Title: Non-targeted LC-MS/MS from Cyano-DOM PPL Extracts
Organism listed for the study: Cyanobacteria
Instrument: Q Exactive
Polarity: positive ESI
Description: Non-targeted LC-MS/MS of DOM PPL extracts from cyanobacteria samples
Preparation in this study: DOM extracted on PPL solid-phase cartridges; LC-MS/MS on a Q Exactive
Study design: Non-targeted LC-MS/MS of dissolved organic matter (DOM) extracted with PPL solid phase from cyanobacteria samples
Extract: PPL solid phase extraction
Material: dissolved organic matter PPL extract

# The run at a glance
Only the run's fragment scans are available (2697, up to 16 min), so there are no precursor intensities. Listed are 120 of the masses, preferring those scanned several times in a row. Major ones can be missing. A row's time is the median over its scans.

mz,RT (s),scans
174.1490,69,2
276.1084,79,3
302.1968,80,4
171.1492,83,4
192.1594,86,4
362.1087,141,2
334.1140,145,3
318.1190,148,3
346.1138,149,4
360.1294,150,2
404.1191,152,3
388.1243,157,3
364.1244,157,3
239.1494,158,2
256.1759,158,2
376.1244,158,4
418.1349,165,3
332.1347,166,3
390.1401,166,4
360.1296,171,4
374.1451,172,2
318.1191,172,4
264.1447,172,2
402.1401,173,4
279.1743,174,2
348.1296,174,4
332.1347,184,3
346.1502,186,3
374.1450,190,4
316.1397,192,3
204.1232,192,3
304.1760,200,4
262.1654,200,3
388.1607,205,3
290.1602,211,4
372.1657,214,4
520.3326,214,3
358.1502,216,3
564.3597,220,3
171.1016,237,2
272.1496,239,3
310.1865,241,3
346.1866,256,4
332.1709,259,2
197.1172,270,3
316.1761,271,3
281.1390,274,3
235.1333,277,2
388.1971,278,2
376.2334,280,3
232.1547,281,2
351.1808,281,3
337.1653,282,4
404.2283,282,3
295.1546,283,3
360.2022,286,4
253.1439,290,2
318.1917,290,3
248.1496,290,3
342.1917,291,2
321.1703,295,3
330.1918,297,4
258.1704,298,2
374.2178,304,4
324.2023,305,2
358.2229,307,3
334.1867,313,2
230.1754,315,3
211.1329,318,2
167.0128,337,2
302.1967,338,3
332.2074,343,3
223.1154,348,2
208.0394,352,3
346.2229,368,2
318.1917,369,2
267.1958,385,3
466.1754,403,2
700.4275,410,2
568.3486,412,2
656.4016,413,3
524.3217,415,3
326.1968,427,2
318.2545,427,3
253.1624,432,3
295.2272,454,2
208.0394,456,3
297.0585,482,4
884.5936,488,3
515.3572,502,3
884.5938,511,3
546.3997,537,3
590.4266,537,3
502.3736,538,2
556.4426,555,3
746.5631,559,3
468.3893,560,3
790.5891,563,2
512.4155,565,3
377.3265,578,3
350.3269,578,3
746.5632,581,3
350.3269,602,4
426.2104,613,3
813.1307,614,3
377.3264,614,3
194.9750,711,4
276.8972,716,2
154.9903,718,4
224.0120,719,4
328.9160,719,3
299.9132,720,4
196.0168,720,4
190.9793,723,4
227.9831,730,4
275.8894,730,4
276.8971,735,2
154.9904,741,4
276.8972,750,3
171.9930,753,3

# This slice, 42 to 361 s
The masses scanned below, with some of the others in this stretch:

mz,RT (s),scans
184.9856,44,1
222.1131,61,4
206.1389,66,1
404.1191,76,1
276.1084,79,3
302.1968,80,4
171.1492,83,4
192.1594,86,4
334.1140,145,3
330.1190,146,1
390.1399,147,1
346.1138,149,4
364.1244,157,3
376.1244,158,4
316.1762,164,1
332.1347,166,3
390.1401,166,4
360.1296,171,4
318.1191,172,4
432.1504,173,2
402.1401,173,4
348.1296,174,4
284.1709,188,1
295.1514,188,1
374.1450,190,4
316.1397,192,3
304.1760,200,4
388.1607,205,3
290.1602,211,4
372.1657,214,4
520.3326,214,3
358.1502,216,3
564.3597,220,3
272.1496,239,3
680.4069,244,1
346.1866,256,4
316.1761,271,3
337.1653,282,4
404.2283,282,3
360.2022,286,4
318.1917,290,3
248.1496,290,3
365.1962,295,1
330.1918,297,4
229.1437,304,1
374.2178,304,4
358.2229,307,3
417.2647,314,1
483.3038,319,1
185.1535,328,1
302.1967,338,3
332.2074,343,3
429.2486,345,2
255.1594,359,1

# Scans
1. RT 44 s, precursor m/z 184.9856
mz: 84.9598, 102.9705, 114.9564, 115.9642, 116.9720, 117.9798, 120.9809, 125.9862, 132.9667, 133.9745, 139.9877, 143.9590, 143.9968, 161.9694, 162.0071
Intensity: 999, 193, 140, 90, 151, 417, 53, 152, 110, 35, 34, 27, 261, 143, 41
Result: Reads as inorganic or metal-containing ion. (p = 0.80)

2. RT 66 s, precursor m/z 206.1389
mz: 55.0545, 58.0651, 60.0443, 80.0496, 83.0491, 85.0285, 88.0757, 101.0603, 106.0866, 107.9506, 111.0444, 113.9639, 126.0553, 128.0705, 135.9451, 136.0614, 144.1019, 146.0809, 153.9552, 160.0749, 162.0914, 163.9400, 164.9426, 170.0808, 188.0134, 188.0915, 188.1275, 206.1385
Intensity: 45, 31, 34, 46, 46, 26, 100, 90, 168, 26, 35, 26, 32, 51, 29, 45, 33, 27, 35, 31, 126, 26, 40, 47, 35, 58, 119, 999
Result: Ion formula probably C9H20NO4+. (p = 0.84).
Fragment ions:
55.0545 C4H7+ (loss of C5H13NO4)
58.0651 C3H8N+ (loss of C6H12O4)
60.0443 C2H6NO+ (loss of C7H14O3)
80.0496 C5H6N+
83.0491 C5H7O+
85.0285 C4H5O2+
88.0757 C4H10NO+ (loss of C5H10O3)
101.0603 C5H9O2+ (loss of C4H11NO2)
106.0866 C4H12NO2+ (loss of C5H8O2)
111.0444 C6H7O2+
126.0553 C6H8NO2+
128.0705 C6H10NO2+
136.0614 C4H10NO4+ (loss of C5H10)
144.1019 C7H14NO2+ (loss of C2H6O2)
146.0809 C6H12NO3+ (loss of C3H8O)
188.1275 C9H18NO3+ (loss of H2O)
206.1385 C9H20NO4+ (precursor)

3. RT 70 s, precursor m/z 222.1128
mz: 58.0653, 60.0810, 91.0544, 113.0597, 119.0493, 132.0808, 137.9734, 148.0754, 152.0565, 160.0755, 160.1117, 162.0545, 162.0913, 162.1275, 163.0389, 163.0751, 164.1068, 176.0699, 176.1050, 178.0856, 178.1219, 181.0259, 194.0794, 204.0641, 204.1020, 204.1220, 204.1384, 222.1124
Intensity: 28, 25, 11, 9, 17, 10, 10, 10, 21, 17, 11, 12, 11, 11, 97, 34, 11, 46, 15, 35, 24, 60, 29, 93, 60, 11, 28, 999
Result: Ion C12H16NO3+, likely [M+H]+ of C12H15NO3; structure open. (p = 0.81).
Fragment ions:
58.0653 C3H8N+ (loss of C9H8O3)
60.0810 C3H10N+ (loss of C9H6O3)
91.0544 C7H7+ (loss of C5H9NO3)
113.0597 C6H9O2+ (loss of C6H7NO)
119.0493 C8H7O+ (loss of C4H9NO2)
132.0808 C9H10N+ (loss of C3H6O3)
148.0754 C9H10NO+ (loss of C3H6O2)
160.0755 C10H10NO+ (loss of C2H6O2)
160.1117 C11H14N+ (loss of CH2O3)
162.0545 C9H8NO2+ (loss of C3H8O)
162.0913 C10H12NO+ (loss of C2H4O2)
163.0389 C9H7O3+ (loss of C3H9N)
163.0751 C10H11O2+ (loss of C2H5NO)
164.1068 C10H14NO+ (loss of C2H2O2)
176.0699 C10H10NO2+ (loss of C2H6O)
178.0856 C10H12NO2+ (loss of C2H4O)
178.1219 C11H16NO+ (loss of CO2)
204.1020 C12H14NO2+ (loss of H2O)
222.1124 C12H16NO3+ (precursor)

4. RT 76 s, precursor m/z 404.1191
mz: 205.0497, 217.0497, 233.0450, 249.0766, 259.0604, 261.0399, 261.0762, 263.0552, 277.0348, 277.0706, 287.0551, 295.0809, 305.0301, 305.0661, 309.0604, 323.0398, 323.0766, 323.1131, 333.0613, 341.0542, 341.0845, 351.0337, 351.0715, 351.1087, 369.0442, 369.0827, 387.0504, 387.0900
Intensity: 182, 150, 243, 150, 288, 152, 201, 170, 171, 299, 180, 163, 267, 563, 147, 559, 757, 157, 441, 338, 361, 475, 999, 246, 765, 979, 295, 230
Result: Reads as metal adduct ion. (p = 0.65)

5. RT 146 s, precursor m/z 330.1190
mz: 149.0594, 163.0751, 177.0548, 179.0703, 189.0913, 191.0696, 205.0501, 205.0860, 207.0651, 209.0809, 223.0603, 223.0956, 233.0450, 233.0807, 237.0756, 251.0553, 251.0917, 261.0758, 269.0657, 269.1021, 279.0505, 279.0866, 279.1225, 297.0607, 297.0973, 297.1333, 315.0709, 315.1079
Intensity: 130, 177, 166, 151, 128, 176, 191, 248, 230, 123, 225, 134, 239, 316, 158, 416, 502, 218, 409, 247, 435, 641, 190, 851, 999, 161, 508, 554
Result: Composition C14H20NO8+; not identified further. This scan alone may not settle the call.

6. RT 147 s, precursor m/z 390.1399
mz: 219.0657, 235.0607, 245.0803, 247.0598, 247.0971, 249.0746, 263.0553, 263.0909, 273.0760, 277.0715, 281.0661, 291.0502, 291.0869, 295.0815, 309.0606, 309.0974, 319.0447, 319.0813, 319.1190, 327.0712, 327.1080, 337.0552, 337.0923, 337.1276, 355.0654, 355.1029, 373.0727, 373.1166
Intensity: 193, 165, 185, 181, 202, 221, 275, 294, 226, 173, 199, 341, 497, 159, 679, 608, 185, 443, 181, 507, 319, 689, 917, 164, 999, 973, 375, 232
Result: Ion C16H24NO10+, likely [M+NH4]+ of C16H20O10; structure open. (p = 0.95).
Fragment ions:
245.0803 C14H13O4+
247.0598 C13H11O5+
247.0971 C14H15O4+
249.0746 C13H13O5+
263.0553 C13H11O6+
263.0909 C14H15O5+
273.0760 C15H13O5+
277.0715 C14H13O6+
281.0661 C13H13O7+
291.0502 C14H11O7+
291.0869 C15H15O6+
295.0815 C14H15O7+
309.0606 C14H13O8+
309.0974 C15H17O7+
319.0813 C16H15O7+
327.0712 C14H15O9+
327.1080 C15H19O8+ (loss of CH5NO2)
337.0923 C16H17O8+ (loss of 2 H2O + NH3)
355.1029 C16H19O9+ (loss of H2O + NH3)

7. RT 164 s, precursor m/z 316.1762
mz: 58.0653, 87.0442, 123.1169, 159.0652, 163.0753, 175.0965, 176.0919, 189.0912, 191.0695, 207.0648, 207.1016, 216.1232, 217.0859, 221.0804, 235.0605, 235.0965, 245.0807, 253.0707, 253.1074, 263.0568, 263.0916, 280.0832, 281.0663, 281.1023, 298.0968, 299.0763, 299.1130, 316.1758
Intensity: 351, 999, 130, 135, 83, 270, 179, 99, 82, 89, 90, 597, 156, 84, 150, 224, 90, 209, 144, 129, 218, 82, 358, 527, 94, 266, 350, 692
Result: Ion formula probably C15H26NO6+. (p = 0.57).
Fragment ions:
58.0653 C3H8N+
87.0442 C4H7O2+
123.1169 C9H15+ (loss of C6H11NO6)
159.0652 C7H11O4+ (loss of C8H15NO2)
163.0753 C10H11O2+
175.0965 C8H15O4+ (loss of C7H11NO2)
176.0919 C7H14NO4+ (loss of C8H12O2)
189.0912 C12H13O2+
207.1016 C12H15O3+
216.1232 C10H18NO4+ (loss of C5H8O2)
217.0859 C13H13O3+
221.0804 C12H13O4+
235.0965 C13H15O4+
253.1074 C13H17O5+
316.1758 C15H26NO6+ (precursor)

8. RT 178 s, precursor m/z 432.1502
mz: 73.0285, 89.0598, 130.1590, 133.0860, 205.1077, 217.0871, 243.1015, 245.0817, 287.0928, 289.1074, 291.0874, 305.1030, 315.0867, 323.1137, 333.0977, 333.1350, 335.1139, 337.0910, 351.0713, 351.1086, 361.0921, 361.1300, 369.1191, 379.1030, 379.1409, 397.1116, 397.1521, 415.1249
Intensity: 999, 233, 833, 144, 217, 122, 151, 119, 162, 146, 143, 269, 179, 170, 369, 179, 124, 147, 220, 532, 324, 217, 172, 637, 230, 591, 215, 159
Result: Ion formula probably C19H22N5O7+. (p = 0.53).
Fragment ions:
73.0285 C3H5O2+
89.0598 C4H9O2+
217.0871 C13H13O3+
243.1015 C15H15O3+ (loss of C4H7N5O4)
245.0817 C14H13O4+ (loss of C5H9N5O3)
337.0910 C14H15N3O7+•
351.0713 C17H11N4O5+
351.1086 C18H15N4O4+
361.0921 C19H13N4O4+
369.1191 C18H17N4O5+ (loss of CH5NO2)
379.1030 C19H15N4O5+ (loss of 2 H2O + NH3)
415.1249 C19H19N4O7+ (loss of NH3)

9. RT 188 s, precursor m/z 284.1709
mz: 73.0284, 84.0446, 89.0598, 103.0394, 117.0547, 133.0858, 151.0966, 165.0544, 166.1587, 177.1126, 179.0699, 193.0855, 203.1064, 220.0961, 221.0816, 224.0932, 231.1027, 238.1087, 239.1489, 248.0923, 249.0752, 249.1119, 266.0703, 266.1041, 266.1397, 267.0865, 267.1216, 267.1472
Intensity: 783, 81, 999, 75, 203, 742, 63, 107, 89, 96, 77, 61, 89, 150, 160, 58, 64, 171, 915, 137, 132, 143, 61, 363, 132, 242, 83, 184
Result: Tentatively COC(=O)COCCOCCOCCOCCO (C11H22O7, [M+NH4]+). This scan alone may not settle the call. (p = 0.63).
Structure candidates for C11H22O7 [M+NH4]+, most likely first:
COC(=O)COCCOCCOCCOCCO 0.63
not listed 0.37
Fragment ions:
73.0284 C3H5O2+
89.0598 C4H9O2+ (loss of C7H17NO5)
103.0394 C4H7O3+
117.0547 C5H9O3+
151.0966 C6H15O4+ (loss of C5H11NO3)
177.1126 C8H17O4+ (loss of C3H9NO3)
239.1489 C10H23O6+ (loss of CH3NO)

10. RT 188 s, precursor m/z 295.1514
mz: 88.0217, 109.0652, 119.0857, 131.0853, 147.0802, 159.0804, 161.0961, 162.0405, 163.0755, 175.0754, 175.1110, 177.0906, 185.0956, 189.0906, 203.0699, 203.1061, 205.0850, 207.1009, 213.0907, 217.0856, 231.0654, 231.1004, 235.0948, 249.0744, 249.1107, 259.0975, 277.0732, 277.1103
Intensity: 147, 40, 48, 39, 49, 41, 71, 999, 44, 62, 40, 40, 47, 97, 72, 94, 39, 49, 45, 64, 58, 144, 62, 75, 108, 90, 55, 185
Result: Ion formula probably C14H24NaO5+. This ion alone may not settle the call. Some main peaks are unassigned, so the spectrum may be mixed.

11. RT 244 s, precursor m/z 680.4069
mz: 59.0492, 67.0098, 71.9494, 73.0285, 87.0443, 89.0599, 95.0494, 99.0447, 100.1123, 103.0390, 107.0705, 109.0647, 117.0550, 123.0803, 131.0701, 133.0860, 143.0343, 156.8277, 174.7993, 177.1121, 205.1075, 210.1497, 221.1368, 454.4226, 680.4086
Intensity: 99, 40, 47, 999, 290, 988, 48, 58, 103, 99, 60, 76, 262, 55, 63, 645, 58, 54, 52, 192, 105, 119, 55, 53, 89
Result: Ion C29H62NO16+, likely [M+NH4]+ of C29H58O16; structure open. (p = 0.88).
Structure candidates for C29H58O16 [M+NH4]+, most likely first:
O=COCCOCCOCCOCCOCCOCCOCCOCCOCCOCCOCCOCCOCCOCCO (in silico) 0.18
O=C(O)CCOCCOCCOCCOCCOCCOCCOCCOCCOCCOCCOCCOCCOCCO 0.07
COC(=O)COCCOCCOCCOCCOCCOCCOCCOCCOCCOCCOCCOCCOCCO 0.04
not listed 0.71
Fragment ions:
59.0492 C3H7O+
73.0285 C3H5O2+
87.0443 C4H7O2+
89.0599 C4H9O2+
95.0494 C6H7O+
99.0447 C5H7O2+
103.0390 C4H7O3+
107.0705 C4H11O3+
109.0647 C7H9O+
117.0550 C5H9O3+
123.0803 C8H11O+
131.0701 C6H11O3+
143.0343 C6H7O4+
177.1121 C8H17O4+
205.1075 C9H17O5+
210.1497 C12H20NO2+
680.4086 C29H62NO16+ (precursor)

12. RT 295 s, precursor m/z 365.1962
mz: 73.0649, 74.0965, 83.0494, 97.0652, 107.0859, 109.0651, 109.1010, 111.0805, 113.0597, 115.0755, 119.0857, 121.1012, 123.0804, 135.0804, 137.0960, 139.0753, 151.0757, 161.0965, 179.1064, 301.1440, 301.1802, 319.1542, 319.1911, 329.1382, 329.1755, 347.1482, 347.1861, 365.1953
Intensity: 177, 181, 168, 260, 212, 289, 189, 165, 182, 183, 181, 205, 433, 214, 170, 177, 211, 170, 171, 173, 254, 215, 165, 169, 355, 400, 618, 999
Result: Ion C20H29O6+, likely [M+H]+ of C20H28O6; structure open. (p = 0.83).
Fragment ions:
73.0649 C4H9O+
83.0494 C5H7O+
97.0652 C6H9O+
107.0859 C8H11+
109.0651 C7H9O+
109.1010 C8H13+
111.0805 C7H11O+
113.0597 C6H9O2+
115.0755 C6H11O2+
119.0857 C9H11+
121.1012 C9H13+
123.0804 C8H11O+
135.0804 C9H11O+
137.0960 C9H13O+
139.0753 C8H11O2+
151.0757 C9H11O2+
161.0965 C11H13O+
179.1064 C11H15O2+ (loss of C9H14O4)
301.1440 C18H21O4+
301.1802 C19H25O3+ (loss of CH2O2 + H2O)
319.1542 C18H23O5+ (loss of C2H6O)
319.1911 C19H27O4+ (loss of CH2O2)
329.1755 C20H25O4+ (loss of 2 H2O)
347.1861 C20H27O5+ (loss of H2O)
365.1953 C20H29O6+ (precursor)

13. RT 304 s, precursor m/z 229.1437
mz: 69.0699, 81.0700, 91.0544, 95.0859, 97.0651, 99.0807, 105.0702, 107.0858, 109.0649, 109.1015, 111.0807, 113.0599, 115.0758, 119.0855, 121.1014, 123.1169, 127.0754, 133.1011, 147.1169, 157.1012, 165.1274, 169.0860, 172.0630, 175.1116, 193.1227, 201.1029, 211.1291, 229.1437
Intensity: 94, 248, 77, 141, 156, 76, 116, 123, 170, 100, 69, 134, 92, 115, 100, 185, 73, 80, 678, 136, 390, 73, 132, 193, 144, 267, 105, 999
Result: Likely the lipid FA 12:2;O2 (C12H20O4, [M+H]+). (p = 0.72).
Fragment ions:
69.0699 C5H9+ (loss of C7H12O4)
81.0700 C6H9+ (loss of C6H12O4)
91.0544 C7H7+
95.0859 C7H11+ (loss of C5H10O4)
97.0651 C6H9O+ (loss of C6H12O3)
99.0807 C6H11O+ (loss of C6H10O3)
105.0702 C8H9+
107.0858 C8H11+ (loss of C4H10O4)
109.0649 C7H9O+ (loss of C5H12O3)
109.1015 C8H13+ (loss of C4H8O4)
111.0807 C7H11O+ (loss of C5H10O3)
113.0599 C6H9O2+ (loss of C6H12O2)
115.0758 C6H11O2+ (loss of C6H10O2)
119.0855 C9H11+
121.1014 C9H13+ (loss of C3H8O4)
123.1169 C9H15+ (loss of C3H6O4)
127.0754 C7H11O2+ (loss of C5H10O2)
147.1169 C11H15+
157.1012 C12H13+
165.1274 C11H17O+ (loss of CH2O2 + H2O)
169.0860 C9H13O3+ (loss of C3H8O)
175.1116 C12H15O+ (loss of 3 H2O)
193.1227 C12H17O2+ (loss of 2 H2O)
229.1437 C12H21O4+ (precursor)

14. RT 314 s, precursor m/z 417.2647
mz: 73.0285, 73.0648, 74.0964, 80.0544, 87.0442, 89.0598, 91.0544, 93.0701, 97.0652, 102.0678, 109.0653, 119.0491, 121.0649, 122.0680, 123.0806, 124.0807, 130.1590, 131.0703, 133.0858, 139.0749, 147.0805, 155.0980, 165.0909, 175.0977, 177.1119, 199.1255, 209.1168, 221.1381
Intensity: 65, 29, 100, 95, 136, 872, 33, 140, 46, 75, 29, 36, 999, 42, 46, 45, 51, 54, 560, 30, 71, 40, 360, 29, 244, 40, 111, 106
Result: Tentative formulas, best first: C25H37O5+ 0.76. Top candidate: [M+H]+ of C25H36O5. Assuming C25H37O5+: assigned ions: 209.1168 C12H17O3+, 165.0909 C10H13O2+, 147.0805 C10H11O+, 131.0703 C6H11O3+, 123.0806 C8H11O+, 121.0649 C8H9O+, 97.0652 C6H9O+, 93.0701 C7H9+, 87.0442 C4H7O2+, 73.0285 C3H5O2+.

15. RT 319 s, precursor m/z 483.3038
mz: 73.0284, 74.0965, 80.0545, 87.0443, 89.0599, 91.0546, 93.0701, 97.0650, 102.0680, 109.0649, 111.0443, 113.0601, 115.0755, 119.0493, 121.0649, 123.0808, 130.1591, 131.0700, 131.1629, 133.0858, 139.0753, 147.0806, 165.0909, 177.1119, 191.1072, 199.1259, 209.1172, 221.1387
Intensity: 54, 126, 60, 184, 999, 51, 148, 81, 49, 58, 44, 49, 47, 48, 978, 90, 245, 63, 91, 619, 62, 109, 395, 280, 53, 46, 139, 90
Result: Fragments with one fitting formula: 130.1591 C8H20N+, 123.0808 C8H11O+, 93.0701 C7H9+, 91.0546 C7H7+, 89.0599 C4H9O2+, 87.0443 C4H7O2+, 74.0965 C4H12N+, 73.0284 C3H5O2+. Commonly read as 89.0599 (polyethylene glycol unit), though other structures fit.

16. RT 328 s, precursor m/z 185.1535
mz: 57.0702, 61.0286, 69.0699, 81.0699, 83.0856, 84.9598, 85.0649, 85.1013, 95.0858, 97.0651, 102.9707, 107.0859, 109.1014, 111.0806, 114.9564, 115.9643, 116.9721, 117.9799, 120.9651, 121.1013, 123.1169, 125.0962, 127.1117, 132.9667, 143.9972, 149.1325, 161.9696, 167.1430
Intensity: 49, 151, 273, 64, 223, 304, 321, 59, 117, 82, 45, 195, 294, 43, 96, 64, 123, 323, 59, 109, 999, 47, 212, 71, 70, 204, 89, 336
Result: Ion C11H21O2+, likely [M+H]+ of C11H20O2; structure open. (p = 0.81).
Fragment ions:
57.0702 C4H9+ (loss of C7H12O2)
61.0286 C2H5O2+ (loss of C9H16)
69.0699 C5H9+ (loss of C6H12O2)
81.0699 C6H9+ (loss of C5H12O2)
83.0856 C6H11+ (loss of C5H10O2)
85.0649 C5H9O+ (loss of C6H12O)
85.1013 C6H13+ (loss of C5H8O2)
95.0858 C7H11+ (loss of C4H10O2)
97.0651 C6H9O+ (loss of C5H12O)
107.0859 C8H11+
109.1014 C8H13+ (loss of C3H8O2)
111.0806 C7H11O+ (loss of C4H10O)
121.1013 C9H13+
123.1169 C9H15+ (loss of C2H6O2)
125.0962 C8H13O+ (loss of C3H8O)
127.1117 C8H15O+ (loss of C3H6O)
149.1325 C11H17+ (loss of 2 H2O)
167.1430 C11H19O+ (loss of H2O)

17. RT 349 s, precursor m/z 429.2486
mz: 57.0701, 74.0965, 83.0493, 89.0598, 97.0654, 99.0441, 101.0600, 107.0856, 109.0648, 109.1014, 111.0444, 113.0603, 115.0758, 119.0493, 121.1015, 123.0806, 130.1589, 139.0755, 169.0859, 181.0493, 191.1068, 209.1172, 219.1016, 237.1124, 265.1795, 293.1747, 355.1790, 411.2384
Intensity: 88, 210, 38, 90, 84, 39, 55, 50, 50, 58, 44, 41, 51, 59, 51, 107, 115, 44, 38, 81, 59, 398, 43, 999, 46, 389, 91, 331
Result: Ion C22H37O8+, likely [M+H]+ of C22H36O8; structure open. (p = 0.87).
Fragment ions:
57.0701 C4H9+
89.0598 C4H9O2+
97.0654 C6H9O+
101.0600 C5H9O2+
107.0856 C8H11+
109.0648 C7H9O+
109.1014 C8H13+
111.0444 C6H7O2+
113.0603 C6H9O2+
115.0758 C6H11O2+
119.0493 C8H7O+
121.1015 C9H13+
123.0806 C8H11O+
139.0755 C8H11O2+
181.0493 C9H9O4+
191.1068 C12H15O2+
209.1172 C12H17O3+
219.1016 C13H15O3+
237.1124 C13H17O4+ (loss of C9H20O4)
265.1795 C16H25O3+ (loss of C6H12O5)
293.1747 C17H25O4+ (loss of C5H12O4)
411.2384 C22H35O7+ (loss of H2O)

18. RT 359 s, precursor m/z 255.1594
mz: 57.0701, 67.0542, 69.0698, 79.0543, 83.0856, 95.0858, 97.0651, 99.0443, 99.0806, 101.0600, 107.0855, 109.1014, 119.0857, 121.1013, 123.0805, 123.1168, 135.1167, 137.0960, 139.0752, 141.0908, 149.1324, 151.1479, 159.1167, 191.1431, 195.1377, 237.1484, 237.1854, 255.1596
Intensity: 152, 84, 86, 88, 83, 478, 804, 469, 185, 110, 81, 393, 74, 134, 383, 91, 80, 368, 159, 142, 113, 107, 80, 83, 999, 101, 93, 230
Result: Composition C14H23O4+; not identified further. This scan alone may not settle the call. (p = 0.97).
Fragment ions:
57.0701 C4H9+ (loss of C10H14O4)
67.0542 C5H7+ (loss of C9H16O4)
69.0698 C5H9+ (loss of C9H14O4)
79.0543 C6H7+ (loss of C8H16O4)
83.0856 C6H11+ (loss of C8H12O4)
95.0858 C7H11+ (loss of C7H12O4)
97.0651 C6H9O+ (loss of C8H14O3)
99.0443 C5H7O2+ (loss of C9H16O2)
99.0806 C6H11O+ (loss of C8H12O3)
101.0600 C5H9O2+ (loss of C9H14O2)
107.0855 C8H11+ (loss of C6H12O4)
109.1014 C8H13+ (loss of C6H10O4)
119.0857 C9H11+ (loss of C5H12O4)
121.1013 C9H13+ (loss of C5H10O4)
123.0805 C8H11O+ (loss of C6H12O3)
123.1168 C9H15+ (loss of C5H8O4)
135.1167 C10H15+ (loss of C4H8O4)
137.0960 C9H13O+ (loss of C5H10O3)
139.0752 C8H11O2+ (loss of C6H12O2)
141.0908 C8H13O2+ (loss of C6H10O2)
149.1324 C11H17+ (loss of C3H6O4)
151.1479 C11H19+ (loss of C3H4O4)
159.1167 C12H15+
191.1431 C13H19O+ (loss of CH2O2 + H2O)
195.1377 C12H19O2+ (loss of C2H4O2)
237.1484 C14H21O3+ (loss of H2O)
255.1596 C14H23O4+ (precursor)

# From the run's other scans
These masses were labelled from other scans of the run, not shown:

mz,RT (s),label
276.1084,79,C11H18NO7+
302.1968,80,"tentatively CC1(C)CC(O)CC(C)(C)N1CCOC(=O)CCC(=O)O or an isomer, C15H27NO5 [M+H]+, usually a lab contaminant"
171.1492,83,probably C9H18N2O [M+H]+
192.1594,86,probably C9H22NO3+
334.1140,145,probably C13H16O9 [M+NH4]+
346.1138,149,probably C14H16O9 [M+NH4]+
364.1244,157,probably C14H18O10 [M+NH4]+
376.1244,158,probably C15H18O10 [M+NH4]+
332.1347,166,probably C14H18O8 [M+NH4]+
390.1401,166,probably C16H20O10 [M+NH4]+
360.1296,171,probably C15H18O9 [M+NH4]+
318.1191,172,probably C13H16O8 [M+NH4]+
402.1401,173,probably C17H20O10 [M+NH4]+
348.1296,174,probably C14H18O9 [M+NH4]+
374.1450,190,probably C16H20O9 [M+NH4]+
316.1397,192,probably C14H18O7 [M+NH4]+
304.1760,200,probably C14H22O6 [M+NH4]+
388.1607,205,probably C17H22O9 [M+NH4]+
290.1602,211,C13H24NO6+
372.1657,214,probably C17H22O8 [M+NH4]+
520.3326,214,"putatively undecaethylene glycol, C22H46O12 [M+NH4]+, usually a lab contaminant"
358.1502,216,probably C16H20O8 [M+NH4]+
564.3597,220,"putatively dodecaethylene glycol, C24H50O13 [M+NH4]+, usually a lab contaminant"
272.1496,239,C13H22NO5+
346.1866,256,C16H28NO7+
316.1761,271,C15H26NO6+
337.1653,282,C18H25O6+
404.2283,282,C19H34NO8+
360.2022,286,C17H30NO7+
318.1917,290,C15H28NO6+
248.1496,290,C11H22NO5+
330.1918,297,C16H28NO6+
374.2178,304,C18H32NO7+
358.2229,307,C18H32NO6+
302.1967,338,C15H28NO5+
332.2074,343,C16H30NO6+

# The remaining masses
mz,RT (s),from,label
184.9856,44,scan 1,probably an inorganic or metal-containing ion
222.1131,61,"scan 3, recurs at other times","probably C12H15NO3 [M+H]+ (perhaps background, or a peak's tail)"
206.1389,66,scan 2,tentatively C9H20NO4+
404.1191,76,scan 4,probably a metal adduct ion
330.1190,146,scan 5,probably C14H20NO8+
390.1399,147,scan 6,probably C16H20O10 [M+NH4]+
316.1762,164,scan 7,tentatively C15H26NO6+
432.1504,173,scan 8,tentatively C19H22N5O7+
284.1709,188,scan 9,"tentatively COC(=O)COCCOCCOCCOCCO, C11H22O7 [M+NH4]+, usually a lab contaminant"
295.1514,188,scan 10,tentatively C14H24NaO5+ (the spectrum may be mixed)
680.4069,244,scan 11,"probably C29H58O16 [M+NH4]+, in a PEG-type series, so probably a contaminant"
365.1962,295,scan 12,probably C20H28O6 [M+H]+
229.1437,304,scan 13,"likely FA 12:2;O2, C12H20O4 [M+H]+"
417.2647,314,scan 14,unknown
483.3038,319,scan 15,unknown
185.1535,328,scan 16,probably C11H20O2 [M+H]+
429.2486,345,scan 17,probably C22H36O8 [M+H]+
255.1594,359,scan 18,probably C14H23O4+